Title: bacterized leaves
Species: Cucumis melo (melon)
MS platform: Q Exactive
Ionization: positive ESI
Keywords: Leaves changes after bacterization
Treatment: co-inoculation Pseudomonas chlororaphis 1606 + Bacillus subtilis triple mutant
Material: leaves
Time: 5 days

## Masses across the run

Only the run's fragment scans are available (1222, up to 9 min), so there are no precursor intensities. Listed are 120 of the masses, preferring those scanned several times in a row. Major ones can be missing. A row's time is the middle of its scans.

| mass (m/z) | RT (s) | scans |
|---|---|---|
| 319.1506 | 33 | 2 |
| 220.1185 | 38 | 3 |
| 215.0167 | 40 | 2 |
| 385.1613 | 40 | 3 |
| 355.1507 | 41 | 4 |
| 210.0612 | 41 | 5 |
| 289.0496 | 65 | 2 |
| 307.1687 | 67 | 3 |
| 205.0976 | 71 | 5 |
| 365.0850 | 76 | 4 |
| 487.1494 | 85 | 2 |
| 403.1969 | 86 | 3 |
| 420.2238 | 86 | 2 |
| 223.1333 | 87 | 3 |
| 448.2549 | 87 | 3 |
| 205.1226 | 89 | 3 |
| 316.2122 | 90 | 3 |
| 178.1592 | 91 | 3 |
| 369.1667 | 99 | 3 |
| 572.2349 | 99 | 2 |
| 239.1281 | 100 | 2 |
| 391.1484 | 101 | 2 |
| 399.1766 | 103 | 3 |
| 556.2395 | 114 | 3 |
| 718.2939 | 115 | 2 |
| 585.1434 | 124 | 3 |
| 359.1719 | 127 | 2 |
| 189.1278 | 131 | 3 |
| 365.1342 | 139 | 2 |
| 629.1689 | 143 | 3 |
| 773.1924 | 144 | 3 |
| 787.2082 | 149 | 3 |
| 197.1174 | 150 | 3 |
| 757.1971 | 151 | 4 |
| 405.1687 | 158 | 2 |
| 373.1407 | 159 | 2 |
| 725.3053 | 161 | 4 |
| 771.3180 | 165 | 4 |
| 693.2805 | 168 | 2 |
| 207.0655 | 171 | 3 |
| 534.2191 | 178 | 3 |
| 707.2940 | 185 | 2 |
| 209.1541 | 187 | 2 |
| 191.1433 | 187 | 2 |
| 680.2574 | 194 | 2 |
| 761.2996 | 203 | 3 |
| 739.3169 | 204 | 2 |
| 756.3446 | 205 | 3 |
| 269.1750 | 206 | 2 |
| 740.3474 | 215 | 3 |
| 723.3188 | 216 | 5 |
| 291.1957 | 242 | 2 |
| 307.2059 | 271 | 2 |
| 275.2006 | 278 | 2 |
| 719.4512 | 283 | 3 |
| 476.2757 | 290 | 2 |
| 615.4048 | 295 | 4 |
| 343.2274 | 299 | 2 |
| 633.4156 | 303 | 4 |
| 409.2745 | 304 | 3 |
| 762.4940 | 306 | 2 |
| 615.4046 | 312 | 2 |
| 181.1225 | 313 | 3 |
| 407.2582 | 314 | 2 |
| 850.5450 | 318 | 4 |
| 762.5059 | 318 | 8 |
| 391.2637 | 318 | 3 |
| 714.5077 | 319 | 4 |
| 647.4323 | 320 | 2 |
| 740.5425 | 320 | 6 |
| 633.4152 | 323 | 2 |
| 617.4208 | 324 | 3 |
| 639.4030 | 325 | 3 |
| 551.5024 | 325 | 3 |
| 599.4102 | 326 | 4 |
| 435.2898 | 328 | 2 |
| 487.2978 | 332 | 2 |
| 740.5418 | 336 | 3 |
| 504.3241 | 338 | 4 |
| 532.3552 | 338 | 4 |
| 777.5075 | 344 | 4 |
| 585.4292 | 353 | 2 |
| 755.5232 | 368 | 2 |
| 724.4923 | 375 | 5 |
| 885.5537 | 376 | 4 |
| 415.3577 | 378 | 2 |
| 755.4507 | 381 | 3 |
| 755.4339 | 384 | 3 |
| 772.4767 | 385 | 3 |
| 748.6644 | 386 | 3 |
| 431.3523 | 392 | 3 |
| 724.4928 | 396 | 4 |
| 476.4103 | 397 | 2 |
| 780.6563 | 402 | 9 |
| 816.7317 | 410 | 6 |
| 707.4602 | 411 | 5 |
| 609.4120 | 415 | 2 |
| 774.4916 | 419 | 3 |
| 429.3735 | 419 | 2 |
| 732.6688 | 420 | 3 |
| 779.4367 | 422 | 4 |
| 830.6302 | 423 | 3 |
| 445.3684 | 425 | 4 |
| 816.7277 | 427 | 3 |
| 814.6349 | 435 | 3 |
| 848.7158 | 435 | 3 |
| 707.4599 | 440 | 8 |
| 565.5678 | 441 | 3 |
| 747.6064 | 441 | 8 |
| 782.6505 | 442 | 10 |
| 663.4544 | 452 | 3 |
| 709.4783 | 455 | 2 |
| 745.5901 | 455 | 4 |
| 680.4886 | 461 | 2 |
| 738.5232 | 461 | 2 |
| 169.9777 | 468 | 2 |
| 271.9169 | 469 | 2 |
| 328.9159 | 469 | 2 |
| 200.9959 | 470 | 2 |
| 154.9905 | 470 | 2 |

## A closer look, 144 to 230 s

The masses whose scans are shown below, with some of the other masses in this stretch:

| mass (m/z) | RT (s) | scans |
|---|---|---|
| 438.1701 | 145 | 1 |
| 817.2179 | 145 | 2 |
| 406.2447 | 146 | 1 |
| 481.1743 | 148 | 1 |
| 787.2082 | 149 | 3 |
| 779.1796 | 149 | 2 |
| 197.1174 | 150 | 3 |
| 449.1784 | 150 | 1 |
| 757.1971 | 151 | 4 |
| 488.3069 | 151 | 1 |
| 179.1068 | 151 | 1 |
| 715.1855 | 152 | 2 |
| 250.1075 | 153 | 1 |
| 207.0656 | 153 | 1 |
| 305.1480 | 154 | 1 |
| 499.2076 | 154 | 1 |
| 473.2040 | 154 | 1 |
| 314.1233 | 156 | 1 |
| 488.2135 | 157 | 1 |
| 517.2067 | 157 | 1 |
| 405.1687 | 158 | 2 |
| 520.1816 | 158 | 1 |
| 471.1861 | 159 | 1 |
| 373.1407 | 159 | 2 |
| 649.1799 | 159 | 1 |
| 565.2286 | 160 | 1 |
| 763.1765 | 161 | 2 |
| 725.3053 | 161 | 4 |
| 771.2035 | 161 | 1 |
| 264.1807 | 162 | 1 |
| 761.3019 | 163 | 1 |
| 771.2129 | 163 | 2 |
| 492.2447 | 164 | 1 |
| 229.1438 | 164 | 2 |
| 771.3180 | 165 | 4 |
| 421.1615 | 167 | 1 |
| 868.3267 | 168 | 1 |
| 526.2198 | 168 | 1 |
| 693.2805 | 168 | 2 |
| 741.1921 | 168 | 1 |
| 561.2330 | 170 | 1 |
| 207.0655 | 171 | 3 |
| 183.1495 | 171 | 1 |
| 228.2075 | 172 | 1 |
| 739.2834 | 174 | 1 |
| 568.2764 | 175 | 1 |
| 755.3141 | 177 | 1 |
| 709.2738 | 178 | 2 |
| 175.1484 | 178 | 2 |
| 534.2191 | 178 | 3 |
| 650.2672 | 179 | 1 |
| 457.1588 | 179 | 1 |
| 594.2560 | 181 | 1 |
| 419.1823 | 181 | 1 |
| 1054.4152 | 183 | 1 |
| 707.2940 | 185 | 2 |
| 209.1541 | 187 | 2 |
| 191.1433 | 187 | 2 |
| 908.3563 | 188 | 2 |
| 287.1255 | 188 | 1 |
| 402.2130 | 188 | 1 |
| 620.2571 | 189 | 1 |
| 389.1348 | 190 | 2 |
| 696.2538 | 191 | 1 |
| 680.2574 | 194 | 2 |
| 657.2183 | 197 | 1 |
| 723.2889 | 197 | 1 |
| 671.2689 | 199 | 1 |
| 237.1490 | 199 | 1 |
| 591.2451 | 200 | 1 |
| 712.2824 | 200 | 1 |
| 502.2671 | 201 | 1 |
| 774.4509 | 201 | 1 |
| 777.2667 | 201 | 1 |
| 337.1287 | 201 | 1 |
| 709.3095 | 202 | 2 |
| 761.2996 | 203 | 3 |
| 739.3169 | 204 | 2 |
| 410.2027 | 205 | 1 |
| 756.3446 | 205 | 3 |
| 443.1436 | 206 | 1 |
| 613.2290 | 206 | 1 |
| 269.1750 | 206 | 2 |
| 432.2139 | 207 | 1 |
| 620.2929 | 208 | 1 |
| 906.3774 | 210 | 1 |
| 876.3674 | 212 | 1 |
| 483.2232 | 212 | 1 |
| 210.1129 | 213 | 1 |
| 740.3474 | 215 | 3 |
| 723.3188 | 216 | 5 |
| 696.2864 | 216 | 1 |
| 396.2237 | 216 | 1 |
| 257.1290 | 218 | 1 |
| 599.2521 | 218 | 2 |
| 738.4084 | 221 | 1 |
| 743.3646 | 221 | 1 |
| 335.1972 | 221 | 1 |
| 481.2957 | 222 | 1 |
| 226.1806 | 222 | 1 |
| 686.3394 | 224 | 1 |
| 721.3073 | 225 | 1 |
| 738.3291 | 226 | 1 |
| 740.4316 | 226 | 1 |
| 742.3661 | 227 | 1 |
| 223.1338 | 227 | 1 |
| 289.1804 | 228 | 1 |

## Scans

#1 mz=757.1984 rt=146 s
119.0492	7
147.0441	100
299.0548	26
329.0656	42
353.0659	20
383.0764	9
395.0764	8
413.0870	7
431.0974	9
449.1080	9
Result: [M+H]+ of C36H36O18: Isoorientin 2''-[p-coumaroyl-(->6)-glucoside], O=C(C=Cc1ccc(O)cc1)OCC1OC(OC2C(c3c(O)cc4oc(-c5ccc(O)c(O)c5)cc(=O)c4c3O)OC(CO)C(O)C2O)C(O)C(O)C1O, or an isomer much like it. Class: Flavonoids.
Peak assignments:
119.0492: C8H7O+
147.0441: C9H7O2+
299.0548: C16H11O6+
329.0656: C17H13O7+
353.0659: C19H13O7+
383.0764: C20H15O8+
395.0764: C21H15O8+
413.0870: C21H17O9+
431.0974: C21H19O10+
449.1080: C21H21O11+
Possible structures for C36H36O18 [M+H]+ (probability):
Isoorientin 2''-[p-coumaroyl-(->6)-glucoside], O=C(C=Cc1ccc(O)cc1)OCC1OC(OC2C(c3c(O)cc4oc(-c5ccc(O)c(O)c5)cc(=O)c4c3O)OC(CO)C(O)C2O)C(O)C(O)C1O, p=0.10
O=C(C=Cc1ccc(O)cc1)OCC1OC(Oc2cc3oc(-c4ccc(O)c(O)c4)cc(=O)c3c(O)c2C2OC(CO)C(O)C(O)C2O)C(O)C(O)C1O (in silico), p=0.07
other, p=0.83

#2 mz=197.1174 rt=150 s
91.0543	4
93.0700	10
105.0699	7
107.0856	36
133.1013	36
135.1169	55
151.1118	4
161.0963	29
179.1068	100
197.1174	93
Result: [M+H]+ of Loliolide (C11H16O3); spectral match. C1(=O)C=C2C(C)(C)CC(O)CC2(C)O1. Compound class: Organoheterocyclic compounds / Benzofurans.
Peak assignments:
91.0543: C7H7+ (C4H10O3 lost)
93.0700: C7H9+ (C4H8O3 lost)
105.0699: C8H9+ (C3H8O3 lost)
107.0856: C8H11+ (C3H6O3 lost)
133.1013: C10H13+ (CH2O2 + H2O lost)
135.1169: C10H15+ (CH2O3 lost)
151.1118: C10H15O+ (CH2O2 lost)
161.0963: C11H13O+ (2 H2O lost)
179.1068: C11H15O2+ (H2O lost)
197.1174: C11H17O3+ (precursor)

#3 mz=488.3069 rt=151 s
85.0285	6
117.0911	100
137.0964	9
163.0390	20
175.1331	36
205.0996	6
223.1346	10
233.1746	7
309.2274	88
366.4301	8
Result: Likely formula C21H42O11 ([M+NH4]+, ion C21H46NO11+).
Peak assignments:
85.0285: C4H5O2+
117.0911: C6H13O2+
137.0964: C9H13O+
163.0390: C9H7O3+
175.1331: C9H19O3+
233.1746: C12H25O4+
309.2274: C15H33O6+ (C6H13NO5 lost)
Possible structures for C21H42O11 [M+NH4]+ (probability):
CC(O)COC(C)COC(C)COC(C)COC(C)COC1OC(CO)C(O)C(O)C1O (in silico), p=0.09
CC(CO)OCC(C)OCC(C)OCC(C)OCC(C)OC1OC(CO)C(O)C(O)C1O (in silico), p=0.09
other, p=0.82

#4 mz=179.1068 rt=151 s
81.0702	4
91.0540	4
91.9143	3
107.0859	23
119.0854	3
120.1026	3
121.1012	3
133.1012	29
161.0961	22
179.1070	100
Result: Elutes with scan 2, and the two masses fit one molecule, C11H16O3, as [M+H]+ there and [M+H-H2O]+ here. So this ion is probably C11H15O2+.
Peak assignments:
81.0702: C6H9+ (C5H6O2 lost)
91.0540: C7H7+ (C4H8O2 lost)
107.0859: C8H11+ (C3H4O2 lost)
119.0854: C9H11+ (C2H4O2 lost)
121.1012: C9H13+ (C2H2O2 lost)
133.1012: C10H13+ (CH2O2 lost)
161.0961: C11H13O+ (H2O lost)
179.1070: C11H15O2+ (precursor)

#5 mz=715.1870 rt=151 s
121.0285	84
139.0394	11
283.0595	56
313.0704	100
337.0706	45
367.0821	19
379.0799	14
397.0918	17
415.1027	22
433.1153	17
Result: Likely formula C34H34O17 ([M+H]+, ion C34H35O17+). Class: Flavonoids.
Peak assignments:
121.0285: C7H5O2+
139.0394: C7H7O3+
283.0595: C16H11O5+
313.0704: C17H13O6+
337.0706: C19H13O6+
367.0821: C20H15O7+
379.0799: C21H15O7+
397.0918: C21H17O8+
415.1027: C21H19O9+
433.1153: C21H21O10+
Possible structures for C34H34O17 [M+H]+ (probability):
O=C(OCC1OC(OC2C(c3c(O)cc4oc(-c5ccc(O)cc5)cc(=O)c4c3O)OC(CO)C(O)C2O)C(O)C(O)C1O)c1ccc(O)cc1 (in silico), p=0.15
O=C(OCC1OC(Oc2cc3oc(-c4ccc(O)cc4)cc(=O)c3c(O)c2C2OC(CO)C(O)C(O)C2O)C(O)C(O)C1O)c1ccc(O)cc1 (in silico), p=0.06
other, p=0.79

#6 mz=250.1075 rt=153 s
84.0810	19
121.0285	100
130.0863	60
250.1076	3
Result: Likely formula C13H15NO4 ([M+H]+, ion C13H16NO4+).
Peak assignments:
84.0810: C5H10N+ (C8H6O4 lost)
121.0285: C7H5O2+ (C6H11NO2 lost)
130.0863: C6H12NO2+ (C7H4O2 lost)
250.1076: C13H16NO4+ (precursor)
Possible structures for C13H15NO4 [M+H]+ (probability):
1-(4-hydroxybenzoyl)piperidine-2-carboxylic acid, O=C(O)C1CCCCN1C(=O)c1ccc(O)cc1, p=0.12
1-(4-hydroxybenzoyl)-2-methylpyrrolidine-2-carboxylic acid, CC1(C(=O)O)CCCN1C(=O)c1ccc(O)cc1, p=0.05
other, p=0.83

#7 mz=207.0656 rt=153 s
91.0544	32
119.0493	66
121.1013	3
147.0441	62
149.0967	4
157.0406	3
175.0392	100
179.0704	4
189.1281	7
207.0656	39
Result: Neutral formula C11H12O5 ([M+H-H2O]+); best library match Sinapic acid, SMILES c1(O)c(OC)cc(C=CC(=O)O)cc1OC. Belongs to Phenylpropanoids and polyketides / Cinnamic acids and derivatives.
Peak assignments:
91.0544: C7H7+ benzyl/tropylium
119.0493: C8H7O+ (C3H4O3 lost)
147.0441: C9H7O2+ coumaroyl acylium
175.0392: C10H7O3+ (CH4O lost)
179.0704: C10H11O3+ (CO lost)
207.0656: C11H11O4+ (precursor)

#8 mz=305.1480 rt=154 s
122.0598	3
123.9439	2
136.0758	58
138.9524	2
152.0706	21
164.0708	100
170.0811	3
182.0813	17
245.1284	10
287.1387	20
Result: Composition C16H21N2O4+; not identified further. Class: Pyridines and derivatives.
Peak assignments:
136.0758: C8H10NO+ (C8H11NO3 lost)
152.0706: C8H10NO2+ (C8H11NO2 lost)
164.0708: C9H10NO2+ (C7H11NO2 lost)
182.0813: C9H12NO3+ (C7H9NO lost)
245.1284: C14H17N2O2+ (C2H4O2 lost)
287.1387: C16H19N2O3+ (H2O lost)

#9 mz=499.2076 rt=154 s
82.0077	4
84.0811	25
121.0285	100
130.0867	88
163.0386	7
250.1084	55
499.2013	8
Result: Appears at about the same time as scan 6, and the two masses fit one molecule, C13H15NO4, as [M+H]+ there and [2M+H]+ here. The ion is then C26H31N2O8+.
Peak assignments:
84.0811: C5H10N+
121.0285: C7H5O2+
130.0867: C6H12NO2+
163.0386: C9H7O3+
250.1084: C13H16NO4+

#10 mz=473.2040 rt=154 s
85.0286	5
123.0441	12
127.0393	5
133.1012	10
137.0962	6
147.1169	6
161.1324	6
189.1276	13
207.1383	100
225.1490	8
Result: Composition C22H33O11+; not identified further.
Peak assignments:
85.0286: C4H5O2+
123.0441: C7H7O2+
127.0393: C6H7O3+
133.1012: C10H13+
137.0962: C9H13O+
147.1169: C11H15+
161.1324: C12H17+
189.1276: C13H17O+
207.1383: C13H19O2+
225.1490: C13H21O3+

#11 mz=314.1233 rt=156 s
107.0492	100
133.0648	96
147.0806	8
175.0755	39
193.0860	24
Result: Composition C14H20NO7+; not identified further.
Peak assignments:
107.0492: C7H7O+
133.0648: C9H9O+ (C5H11NO6 lost)
147.0806: C10H11O+ (C4H9NO6 lost)
175.0755: C11H11O2+ (C3H9NO5 lost)
193.0860: C11H13O3+ (C3H7NO4 lost)

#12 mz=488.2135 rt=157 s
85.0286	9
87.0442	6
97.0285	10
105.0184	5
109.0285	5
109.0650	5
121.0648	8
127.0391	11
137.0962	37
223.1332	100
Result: Likely formula C22H30O11 ([M+NH4]+, ion C22H34NO11+).
Peak assignments:
85.0286: C4H5O2+
87.0442: C4H7O2+
97.0285: C5H5O2+
105.0184: C3H5O4+
109.0285: C6H5O2+
109.0650: C7H9O+
121.0648: C8H9O+
127.0391: C6H7O3+
137.0962: C9H13O+
223.1332: C13H19O3+

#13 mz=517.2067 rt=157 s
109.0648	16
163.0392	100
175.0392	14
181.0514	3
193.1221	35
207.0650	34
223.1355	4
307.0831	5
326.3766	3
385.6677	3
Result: Composition C27H33O10+; not identified further.
Peak assignments:
109.0648: C7H9O+
163.0392: C9H7O3+
175.0392: C10H7O3+
193.1221: C12H17O2+
207.0650: C11H11O4+

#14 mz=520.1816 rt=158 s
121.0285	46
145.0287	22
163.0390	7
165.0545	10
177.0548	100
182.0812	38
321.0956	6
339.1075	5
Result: Likely formula C25H29NO11 ([M+H]+, ion C25H30NO11+). Class: Cinnamic acids and derivatives.
Peak assignments:
121.0285: C7H5O2+
145.0287: C9H5O2+
163.0390: C9H7O3+
165.0545: C9H9O3+
177.0548: C10H9O3+
182.0812: C9H12NO3+
339.1075: C16H19O8+ (C9H11NO3 lost)

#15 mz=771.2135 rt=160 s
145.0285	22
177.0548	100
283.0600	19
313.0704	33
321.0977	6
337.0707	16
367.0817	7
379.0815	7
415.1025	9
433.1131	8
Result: Composition C37H39O18+; not identified further. Class: Flavonoids.
Peak assignments:
145.0285: C9H5O2+
177.0548: C10H9O3+
283.0600: C16H11O5+
313.0704: C17H13O6+
321.0977: C16H17O7+
337.0707: C19H13O6+
367.0817: C20H15O7+
379.0815: C21H15O7+
415.1025: C21H19O9+
433.1131: C21H21O10+

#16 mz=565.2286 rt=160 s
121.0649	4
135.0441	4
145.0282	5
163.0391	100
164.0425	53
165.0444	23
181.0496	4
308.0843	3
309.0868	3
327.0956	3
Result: Likely formula C28H36O12 ([M+H]+, ion C28H37O12+).
Peak assignments:
145.0282: C9H5O2+
163.0391: C9H7O3+
181.0496: C9H9O4+

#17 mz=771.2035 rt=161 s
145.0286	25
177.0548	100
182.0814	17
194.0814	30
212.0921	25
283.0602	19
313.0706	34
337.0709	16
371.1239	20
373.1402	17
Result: No annotation.

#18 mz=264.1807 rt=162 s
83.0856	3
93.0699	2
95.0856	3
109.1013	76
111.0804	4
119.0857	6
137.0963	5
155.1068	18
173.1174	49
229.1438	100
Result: A weak lead: MG 9:1;O, C12H22O5, [M+NH4]+.
Peak assignments:
109.1013: C8H13+
119.0857: C9H11+
137.0963: C9H13O+
155.1068: C9H15O2+
173.1174: C9H17O3+ (C3H9NO2 lost)
229.1438: C12H21O4+ (H2O + NH3 lost)

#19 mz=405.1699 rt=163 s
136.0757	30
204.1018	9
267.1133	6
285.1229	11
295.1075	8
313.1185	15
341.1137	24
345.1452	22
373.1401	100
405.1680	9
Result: Low-mass fragments fit 136.0757 C8H10NO+. Commonly read as 136.0757 (tyrosine immonium), though other structures fit.

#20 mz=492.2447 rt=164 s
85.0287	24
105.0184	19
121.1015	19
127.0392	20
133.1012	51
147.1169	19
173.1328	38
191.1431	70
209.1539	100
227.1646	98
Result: Likely formula C22H34O11 ([M+NH4]+, ion C22H38NO11+).
Peak assignments:
85.0287: C4H5O2+
105.0184: C3H5O4+
121.1015: C9H13+
127.0392: C6H7O3+
133.1012: C10H13+
147.1169: C11H15+
173.1328: C13H17+
191.1431: C13H19O+
209.1539: C13H21O2+
227.1646: C13H23O3+

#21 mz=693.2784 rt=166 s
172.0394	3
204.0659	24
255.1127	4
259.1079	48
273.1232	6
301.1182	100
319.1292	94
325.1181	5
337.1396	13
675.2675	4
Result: Likely formula C35H40N4O11 ([M+H]+, ion C35H41N4O11+).
Peak assignments:
204.0659: C11H10NO3+
259.1079: C14H15N2O3+
273.1232: C15H17N2O3+
301.1182: C16H17N2O4+
319.1292: C16H19N2O5+
325.1181: C18H17N2O4+
337.1396: C16H21N2O6+

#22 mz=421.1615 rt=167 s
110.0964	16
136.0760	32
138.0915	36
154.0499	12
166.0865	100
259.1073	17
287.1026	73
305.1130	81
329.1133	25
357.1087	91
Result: Likely formula C20H24N2O8 ([M+H]+, ion C20H25N2O8+).
Peak assignments:
110.0964: C7H12N+
136.0760: C8H10NO+
138.0915: C8H12NO+
154.0499: C7H8NO3+
166.0865: C9H12NO2+
259.1073: C14H15N2O3+ (C6H10O5 lost)
287.1026: C15H15N2O4+ (C5H10O4 lost)
305.1130: C15H17N2O5+ (C5H8O3 lost)
329.1133: C17H17N2O5+ (C3H8O3 lost)
357.1087: C18H17N2O6+

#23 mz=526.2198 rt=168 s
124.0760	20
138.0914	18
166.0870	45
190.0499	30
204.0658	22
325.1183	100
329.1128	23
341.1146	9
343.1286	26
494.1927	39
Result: Likely formula C27H31N3O8 ([M+H]+, ion C27H32N3O8+). Class: Tetrapyrroles and derivatives.
Peak assignments:
124.0760: C7H10NO+
138.0914: C8H12NO+
166.0870: C9H12NO2+
190.0499: C10H8NO3+
204.0658: C11H10NO3+
325.1183: C18H17N2O4+
329.1128: C17H17N2O5+ (C10H15NO3 lost)
341.1146: C18H17N2O5+ (C9H15NO3 lost)
343.1286: C18H19N2O5+ (C9H13NO3 lost)
494.1927: C26H28N3O7+ (CH4O lost)

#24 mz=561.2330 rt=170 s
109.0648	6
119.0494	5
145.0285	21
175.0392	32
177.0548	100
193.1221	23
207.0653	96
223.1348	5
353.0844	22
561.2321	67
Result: Likely formula C27H38O11 ([M+Na]+, ion C27H38NaO11+). A better scan would help confirm this.
Peak assignments:
109.0648: C7H9O+
119.0494: C8H7O+
145.0285: C9H5O2+
175.0392: C10H7O3+
177.0548: C10H9O3+
193.1221: C12H17O2+
207.0653: C11H11O4+
353.0844: C14H18NaO9+
561.2321: C27H38NaO11+ (precursor)

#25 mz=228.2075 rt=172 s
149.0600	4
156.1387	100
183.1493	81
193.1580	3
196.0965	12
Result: Ion formula probably C12H26N3O+.
Peak assignments:
156.1387: C9H18NO+ (C3H8N2 lost)
183.1493: C10H19N2O+ (C2H7N lost)

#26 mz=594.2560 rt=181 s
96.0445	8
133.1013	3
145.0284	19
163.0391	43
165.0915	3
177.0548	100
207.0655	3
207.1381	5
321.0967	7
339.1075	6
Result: Candidate ion formulas, none certain: C29H40NO12+, score 0.67. The first would be C29H36O12 as [M+NH4]+. Under C29H40NO12+: assigned product ions: 339.1075 C16H19O8+, 321.0967 C16H17O7+, 207.1381 C13H19O2+, 177.0548 C10H9O3+, 163.0391 C9H7O3+, 145.0284 C9H5O2+.

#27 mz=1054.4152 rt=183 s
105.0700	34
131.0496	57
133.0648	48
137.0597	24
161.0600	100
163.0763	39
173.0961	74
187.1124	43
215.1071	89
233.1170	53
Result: Low-mass fragments fit 105.0700 C8H9+.

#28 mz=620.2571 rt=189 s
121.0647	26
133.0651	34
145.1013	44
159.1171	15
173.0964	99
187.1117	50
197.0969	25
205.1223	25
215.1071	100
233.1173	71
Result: Likely formula C27H38O15 ([M+NH4]+, ion C27H42NO15+).
Peak assignments:
121.0647: C8H9O+
133.0651: C9H9O+
145.1013: C11H13+
159.1171: C12H15+
173.0964: C12H13O+
187.1117: C13H15O+
197.0969: C14H13O+
205.1223: C13H17O2+
215.1071: C14H15O2+
233.1173: C14H17O3+

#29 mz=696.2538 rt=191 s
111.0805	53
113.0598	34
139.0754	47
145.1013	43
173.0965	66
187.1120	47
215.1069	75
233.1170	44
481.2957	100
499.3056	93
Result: Low-mass fragments fit 145.1013 C11H13+, 113.0598 C6H9O2+, 111.0805 C7H11O+.

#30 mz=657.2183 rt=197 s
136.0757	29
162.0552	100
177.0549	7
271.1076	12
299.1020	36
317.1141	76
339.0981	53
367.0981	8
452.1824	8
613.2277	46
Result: Losses from the precursor: CO2 to 613.2277. Low-mass fragments fit 136.0757 C8H10NO+. Commonly read as 136.0757 (tyrosine immonium), though other structures fit.

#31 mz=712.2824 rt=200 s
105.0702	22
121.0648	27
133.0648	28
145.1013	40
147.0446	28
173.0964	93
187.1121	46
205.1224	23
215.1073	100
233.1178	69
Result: Ion formula probably C33H46NO16+.
Peak assignments:
105.0702: C8H9+
121.0648: C8H9O+
133.0648: C9H9O+
145.1013: C11H13+
147.0446: C9H7O2+
173.0964: C12H13O+
187.1121: C13H15O+
205.1224: C13H17O2+
215.1073: C14H15O2+
233.1178: C14H17O3+

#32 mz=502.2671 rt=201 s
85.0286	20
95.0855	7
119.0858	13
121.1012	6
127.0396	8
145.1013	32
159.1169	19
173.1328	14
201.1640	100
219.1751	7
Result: Likely formula C24H36O10 ([M+NH4]+, ion C24H40NO10+). Class: Prenol lipids.
Peak assignments:
85.0286: C4H5O2+
95.0855: C7H11+
119.0858: C9H11+
121.1012: C9H13+
127.0396: C6H7O3+
145.1013: C11H13+
159.1169: C12H15+
173.1328: C13H17+
201.1640: C15H21+
219.1751: C15H23O+

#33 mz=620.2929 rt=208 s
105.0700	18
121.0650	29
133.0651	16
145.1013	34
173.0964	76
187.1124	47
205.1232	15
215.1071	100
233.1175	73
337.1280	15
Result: Candidate ion formulas, none certain: C28H46NO14+, score 0.79. The first would be C28H42O14 as [M+NH4]+. Under C28H46NO14+: peaks explained: 337.1280 C17H21O7+, 233.1175 C14H17O3+, 215.1071 C14H15O2+, 205.1232 C13H17O2+, 187.1124 C13H15O+, 173.0964 C12H13O+, 145.1013 C11H13+, 133.0651 C9H9O+, 121.0650 C8H9O+, 105.0700 C8H9+.

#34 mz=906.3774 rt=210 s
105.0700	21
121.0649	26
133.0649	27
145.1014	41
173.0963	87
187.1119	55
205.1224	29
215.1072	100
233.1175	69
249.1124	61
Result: Low-mass fragments fit 145.1014 C11H13+, 121.0649 C8H9O+, 105.0700 C8H9+.

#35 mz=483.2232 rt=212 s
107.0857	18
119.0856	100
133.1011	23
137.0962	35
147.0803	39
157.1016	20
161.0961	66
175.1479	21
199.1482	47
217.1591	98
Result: Candidate ion formulas, none certain: C24H35O10+, score 0.85. The first would be C24H34O10 as [M+H]+. Under C24H35O10+: fragment formulas: 217.1591 C15H21O+, 199.1482 C15H19+, 175.1479 C13H19+, 161.0961 C11H13O+, 157.1016 C12H13+, 147.0803 C10H11O+, 137.0962 C9H13O+, 133.1011 C10H13+, 119.0856 C9H11+, 107.0857 C8H11+.

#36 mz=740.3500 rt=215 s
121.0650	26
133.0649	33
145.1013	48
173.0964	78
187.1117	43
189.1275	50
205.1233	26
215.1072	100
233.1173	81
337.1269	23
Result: Ion formula probably C36H54NO15+.
Peak assignments:
121.0650: C8H9O+
133.0649: C9H9O+
145.1013: C11H13+
173.0964: C12H13O+
187.1117: C13H15O+
189.1275: C13H17O+
205.1233: C13H17O2+
215.1072: C14H15O2+
233.1173: C14H17O3+
337.1269: C17H21O7+

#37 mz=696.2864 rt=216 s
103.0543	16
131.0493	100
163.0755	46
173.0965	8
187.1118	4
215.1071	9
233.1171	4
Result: Candidate ion formulas, none certain: C33H46NO15+, score 0.59. The first would be C33H42O15 as [M+NH4]+. Under C33H46NO15+: assigned ions: 215.1071 C14H15O2+, 187.1118 C13H15O+, 173.0965 C12H13O+, 163.0755 C10H11O2+, 131.0493 C9H7O+, 103.0543 C8H7+.

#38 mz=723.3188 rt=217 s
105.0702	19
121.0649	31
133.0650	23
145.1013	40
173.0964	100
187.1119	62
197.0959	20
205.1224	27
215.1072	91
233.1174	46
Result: Low-mass fragments fit 145.1013 C11H13+, 121.0649 C8H9O+, 105.0702 C8H9+. Candidate ion formulas, none certain: C43H47O10+, score 0.27; C34H52NaO15+, score 0.20.

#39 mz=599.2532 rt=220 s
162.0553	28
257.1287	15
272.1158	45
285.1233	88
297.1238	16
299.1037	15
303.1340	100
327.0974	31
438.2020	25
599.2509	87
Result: Likely formula C33H34N4O7 ([M+H]+, ion C33H35N4O7+). Class: Tetrapyrroles and derivatives.
Peak assignments:
162.0553: C9H8NO2+
257.1287: C15H17N2O2+
272.1158: C15H16N2O3+•
285.1233: C16H17N2O3+
297.1238: C17H17N2O3+
299.1037: C16H15N2O4+
303.1340: C16H19N2O4+
327.0974: C17H15N2O5+
438.2020: C24H28N3O5+ (C9H7NO2 lost)
599.2509: C33H35N4O7+ (precursor)
Possible structures for C33H34N4O7 [M+H]+ (probability):
C=CC1=C(C)C(=Cc2[nH]c(C=C3N=C(C=C4NC(=O)C(C)=C4C4CO4)C(C)=C3CCC(=O)O)c(CCC(=O)O)c2C)NC1=O (in silico), p=0.06
C=CC1=C(C)C(=Cc2[nH]c(C(=O)c3[nH]c(C=C4NC(=O)C(C)=C4CCC(=O)O)c(CCC(=O)O)c3C)c(C)c2C=C)NC1=O, p=0.03
C=CC1=C(C)C(=Cc2[nH]c(C(=O)c3[nH]c(C=C4NC(=O)C(C)=C4C=C)c(C)c3CCC(=O)O)c(CCC(=O)O)c2C)NC1=O, p=0.03
other, p=0.88

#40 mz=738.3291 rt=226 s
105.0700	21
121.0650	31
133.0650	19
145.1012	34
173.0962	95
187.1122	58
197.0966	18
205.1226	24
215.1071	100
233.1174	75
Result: Low-mass fragments fit 145.1012 C11H13+, 121.0650 C8H9O+, 105.0700 C8H9+. Candidate ion formulas, none certain: C43H48NO10+, score 0.33.

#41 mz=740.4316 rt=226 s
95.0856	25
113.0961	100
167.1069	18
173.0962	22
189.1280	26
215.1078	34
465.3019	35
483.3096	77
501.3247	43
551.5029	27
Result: Low-mass fragments fit 113.0961 C7H13O+, 95.0856 C7H11+. Candidate ion formulas, none certain: C49H58NO5+, score 0.28.

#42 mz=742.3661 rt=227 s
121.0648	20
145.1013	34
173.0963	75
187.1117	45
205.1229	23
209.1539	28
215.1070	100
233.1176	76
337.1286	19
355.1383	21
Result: Likely formula C36H52O15 ([M+NH4]+, ion C36H56NO15+).
Peak assignments:
121.0648: C8H9O+
145.1013: C11H13+
173.0963: C12H13O+
187.1117: C13H15O+
205.1229: C13H17O2+
209.1539: C13H21O2+
215.1070: C14H15O2+
233.1176: C14H17O3+
337.1286: C17H21O7+
355.1383: C17H23O8+

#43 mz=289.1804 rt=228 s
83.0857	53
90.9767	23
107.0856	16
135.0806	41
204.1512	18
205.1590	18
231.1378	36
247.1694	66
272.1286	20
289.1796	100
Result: Likely formula C18H24O3 ([M+H]+, ion C18H25O3+).
Peak assignments:
83.0857: C6H11+
107.0856: C8H11+ (C10H14O3 lost)
135.0806: C9H11O+ (C9H14O2 lost)
204.1512: C14H20O+•
205.1590: C14H21O+ (C4H4O2 lost)
231.1378: C15H19O2+ (C3H6O lost)
247.1694: C16H23O2+ (C2H2O lost)
289.1796: C18H25O3+ (precursor)

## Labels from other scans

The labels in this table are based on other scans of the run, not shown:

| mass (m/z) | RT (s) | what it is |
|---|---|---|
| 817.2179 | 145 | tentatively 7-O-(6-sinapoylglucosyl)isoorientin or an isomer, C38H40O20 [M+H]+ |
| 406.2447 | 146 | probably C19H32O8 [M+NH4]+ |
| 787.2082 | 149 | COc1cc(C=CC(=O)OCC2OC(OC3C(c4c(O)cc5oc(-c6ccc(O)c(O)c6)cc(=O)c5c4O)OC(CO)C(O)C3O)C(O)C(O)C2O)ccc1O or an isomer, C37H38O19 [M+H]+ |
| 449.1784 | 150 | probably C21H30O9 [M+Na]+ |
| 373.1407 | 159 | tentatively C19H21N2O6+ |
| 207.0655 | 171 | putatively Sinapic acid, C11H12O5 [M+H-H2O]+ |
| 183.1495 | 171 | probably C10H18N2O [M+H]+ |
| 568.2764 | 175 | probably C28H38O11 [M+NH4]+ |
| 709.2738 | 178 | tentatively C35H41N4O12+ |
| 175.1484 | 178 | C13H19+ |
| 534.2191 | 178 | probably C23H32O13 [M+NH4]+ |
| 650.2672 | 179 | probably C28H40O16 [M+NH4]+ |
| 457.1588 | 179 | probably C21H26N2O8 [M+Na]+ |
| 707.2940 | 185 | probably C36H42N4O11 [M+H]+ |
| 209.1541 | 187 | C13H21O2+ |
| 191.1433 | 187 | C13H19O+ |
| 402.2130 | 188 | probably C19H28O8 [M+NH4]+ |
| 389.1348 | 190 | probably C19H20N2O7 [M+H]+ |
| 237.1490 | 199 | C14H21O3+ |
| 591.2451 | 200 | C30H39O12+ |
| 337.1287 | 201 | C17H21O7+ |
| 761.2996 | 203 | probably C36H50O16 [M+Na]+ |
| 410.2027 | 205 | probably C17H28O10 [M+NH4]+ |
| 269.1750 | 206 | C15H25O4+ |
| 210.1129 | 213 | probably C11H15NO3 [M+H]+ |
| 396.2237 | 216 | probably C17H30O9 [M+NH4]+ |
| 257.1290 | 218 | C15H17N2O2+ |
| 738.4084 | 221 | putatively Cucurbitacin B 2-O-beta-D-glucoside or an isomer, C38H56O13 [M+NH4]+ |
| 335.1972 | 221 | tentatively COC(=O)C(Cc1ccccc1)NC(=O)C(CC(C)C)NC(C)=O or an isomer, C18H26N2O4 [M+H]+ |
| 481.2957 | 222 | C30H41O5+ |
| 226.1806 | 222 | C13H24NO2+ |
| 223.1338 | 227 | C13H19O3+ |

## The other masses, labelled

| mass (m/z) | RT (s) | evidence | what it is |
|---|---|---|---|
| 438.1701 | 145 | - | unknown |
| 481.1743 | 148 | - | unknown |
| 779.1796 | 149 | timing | probably [M+Na]+ of the molecule that gives 757.1971 (C36H36O18) |
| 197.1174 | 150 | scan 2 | putatively Loliolide, C11H16O3 [M+H]+ |
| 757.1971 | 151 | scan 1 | Isoorientin 2''-[p-coumaroyl-(->6)-glucoside] or an isomer, C36H36O18 [M+H]+ |
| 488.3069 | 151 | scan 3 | probably C21H42O11 [M+NH4]+ |
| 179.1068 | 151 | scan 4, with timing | probably [M+H-H2O]+ of the molecule that gives 197.1174 (putatively Loliolide) |
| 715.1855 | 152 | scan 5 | probably C34H34O17 [M+H]+ |
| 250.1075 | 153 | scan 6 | probably C13H15NO4 [M+H]+ |
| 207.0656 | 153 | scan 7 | putatively Sinapic acid, C11H12O5 [M+H-H2O]+ |
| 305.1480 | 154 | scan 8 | C16H21N2O4+ |
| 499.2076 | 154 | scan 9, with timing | probably [2M+H]+ of the molecule that gives 250.1075 (C13H15NO4) |
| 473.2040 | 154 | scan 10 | C22H33O11+ |
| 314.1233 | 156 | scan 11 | C14H20NO7+ |
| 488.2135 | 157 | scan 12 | probably C22H30O11 [M+NH4]+ |
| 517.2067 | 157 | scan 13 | C27H33O10+ |
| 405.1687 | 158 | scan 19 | unknown |
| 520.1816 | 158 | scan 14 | probably C25H29NO11 [M+H]+ |
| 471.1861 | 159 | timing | probably [M+H]+ of the molecule that gives 488.2135 (C22H30O11) |
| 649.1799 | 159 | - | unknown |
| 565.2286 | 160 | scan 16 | probably C28H36O12 [M+H]+ |
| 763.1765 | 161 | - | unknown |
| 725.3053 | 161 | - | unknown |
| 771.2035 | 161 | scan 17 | unknown |
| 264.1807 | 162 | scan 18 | tentatively MG 9:1;O, C12H22O5 [M+NH4]+ |
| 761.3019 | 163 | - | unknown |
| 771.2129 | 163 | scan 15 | C37H39O18+ |
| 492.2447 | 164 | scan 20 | probably C22H34O11 [M+NH4]+ |
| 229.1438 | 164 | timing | probably [M+H-H2O]+ of the molecule that gives 264.1807 (tentatively MG 9:1;O) |
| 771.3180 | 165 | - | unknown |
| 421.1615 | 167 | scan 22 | probably C20H24N2O8 [M+H]+ |
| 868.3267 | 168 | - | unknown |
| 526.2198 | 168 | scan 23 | probably C27H31N3O8 [M+H]+ |
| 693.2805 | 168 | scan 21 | probably C35H40N4O11 [M+H]+ |
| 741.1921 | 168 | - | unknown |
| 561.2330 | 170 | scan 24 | probably C27H38O11 [M+Na]+ |
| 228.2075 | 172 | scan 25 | tentatively C12H26N3O+ |
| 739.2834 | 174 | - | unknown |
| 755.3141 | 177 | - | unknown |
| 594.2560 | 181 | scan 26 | unknown |
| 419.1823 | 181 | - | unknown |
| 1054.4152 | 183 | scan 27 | unknown |
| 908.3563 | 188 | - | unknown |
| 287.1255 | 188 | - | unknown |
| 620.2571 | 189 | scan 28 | probably C27H38O15 [M+NH4]+ |
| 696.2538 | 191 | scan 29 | unknown |
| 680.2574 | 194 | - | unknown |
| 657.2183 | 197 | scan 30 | unknown |
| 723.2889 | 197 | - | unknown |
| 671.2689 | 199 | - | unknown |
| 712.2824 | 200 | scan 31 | tentatively C33H46NO16+ |
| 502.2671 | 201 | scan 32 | probably C24H36O10 [M+NH4]+ |
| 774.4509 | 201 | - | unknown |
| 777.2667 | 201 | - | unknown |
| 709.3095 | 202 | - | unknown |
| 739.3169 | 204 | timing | probably [M+H]+ of the molecule that gives 761.2996 (C36H50O16) |
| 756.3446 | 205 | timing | probably [M+NH4]+ of the molecule that gives 761.2996 (C36H50O16) |
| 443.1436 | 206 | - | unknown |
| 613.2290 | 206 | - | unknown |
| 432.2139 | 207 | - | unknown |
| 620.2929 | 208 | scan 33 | unknown |
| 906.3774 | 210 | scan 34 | unknown |
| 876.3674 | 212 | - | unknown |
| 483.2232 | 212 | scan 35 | unknown |
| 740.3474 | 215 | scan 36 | tentatively C36H54NO15+ |
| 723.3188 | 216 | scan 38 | unknown |
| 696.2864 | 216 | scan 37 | unknown |
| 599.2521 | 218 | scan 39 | probably C33H34N4O7 [M+H]+ |
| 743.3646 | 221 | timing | probably [M+Na]+ of the molecule that gives 738.4084 (putatively Cucurbitacin B 2-O-beta-D-glucoside or an isomer) |
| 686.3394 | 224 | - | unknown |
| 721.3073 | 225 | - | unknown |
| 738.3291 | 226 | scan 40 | unknown |
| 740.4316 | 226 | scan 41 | unknown |
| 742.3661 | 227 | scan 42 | probably C36H52O15 [M+NH4]+ |
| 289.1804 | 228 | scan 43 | probably C18H24O3 [M+H]+ |

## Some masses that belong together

- At 150 s, 2 masses probably come from one molecule, putatively Loliolide (C11H16O3): 197.1174 [M+H]+ and 179.1068 [M+H-H2O]+.
- At 151 s, 2 masses probably come from one molecule, Isoorientin 2''-[p-coumaroyl-(->6)-glucoside] or an isomer (C36H36O18): 757.1971 [M+H]+ and 779.1796 [M+Na]+.
- At 153 s, 2 masses probably come from one molecule, C13H15NO4: 250.1075 [M+H]+ and 499.2076 [2M+H]+.
- At 157 s, 2 masses probably come from one molecule, C22H30O11: 488.2135 [M+NH4]+ and 471.1861 [M+H]+.
- At 162 s, 2 masses probably come from one molecule, tentatively MG 9:1;O (C12H22O5): 264.1807 [M+NH4]+ and 229.1438 [M+H-H2O]+.
- At 203 s, 3 masses probably come from one molecule, C36H50O16: 761.2996 [M+Na]+, 739.3169 [M+H]+ and 756.3446 [M+NH4]+.
- At 221 s, 2 masses probably come from one molecule, putatively Cucurbitacin B 2-O-beta-D-glucoside or an isomer (C38H56O13): 738.4084 [M+NH4]+ and 743.3646 [M+Na]+.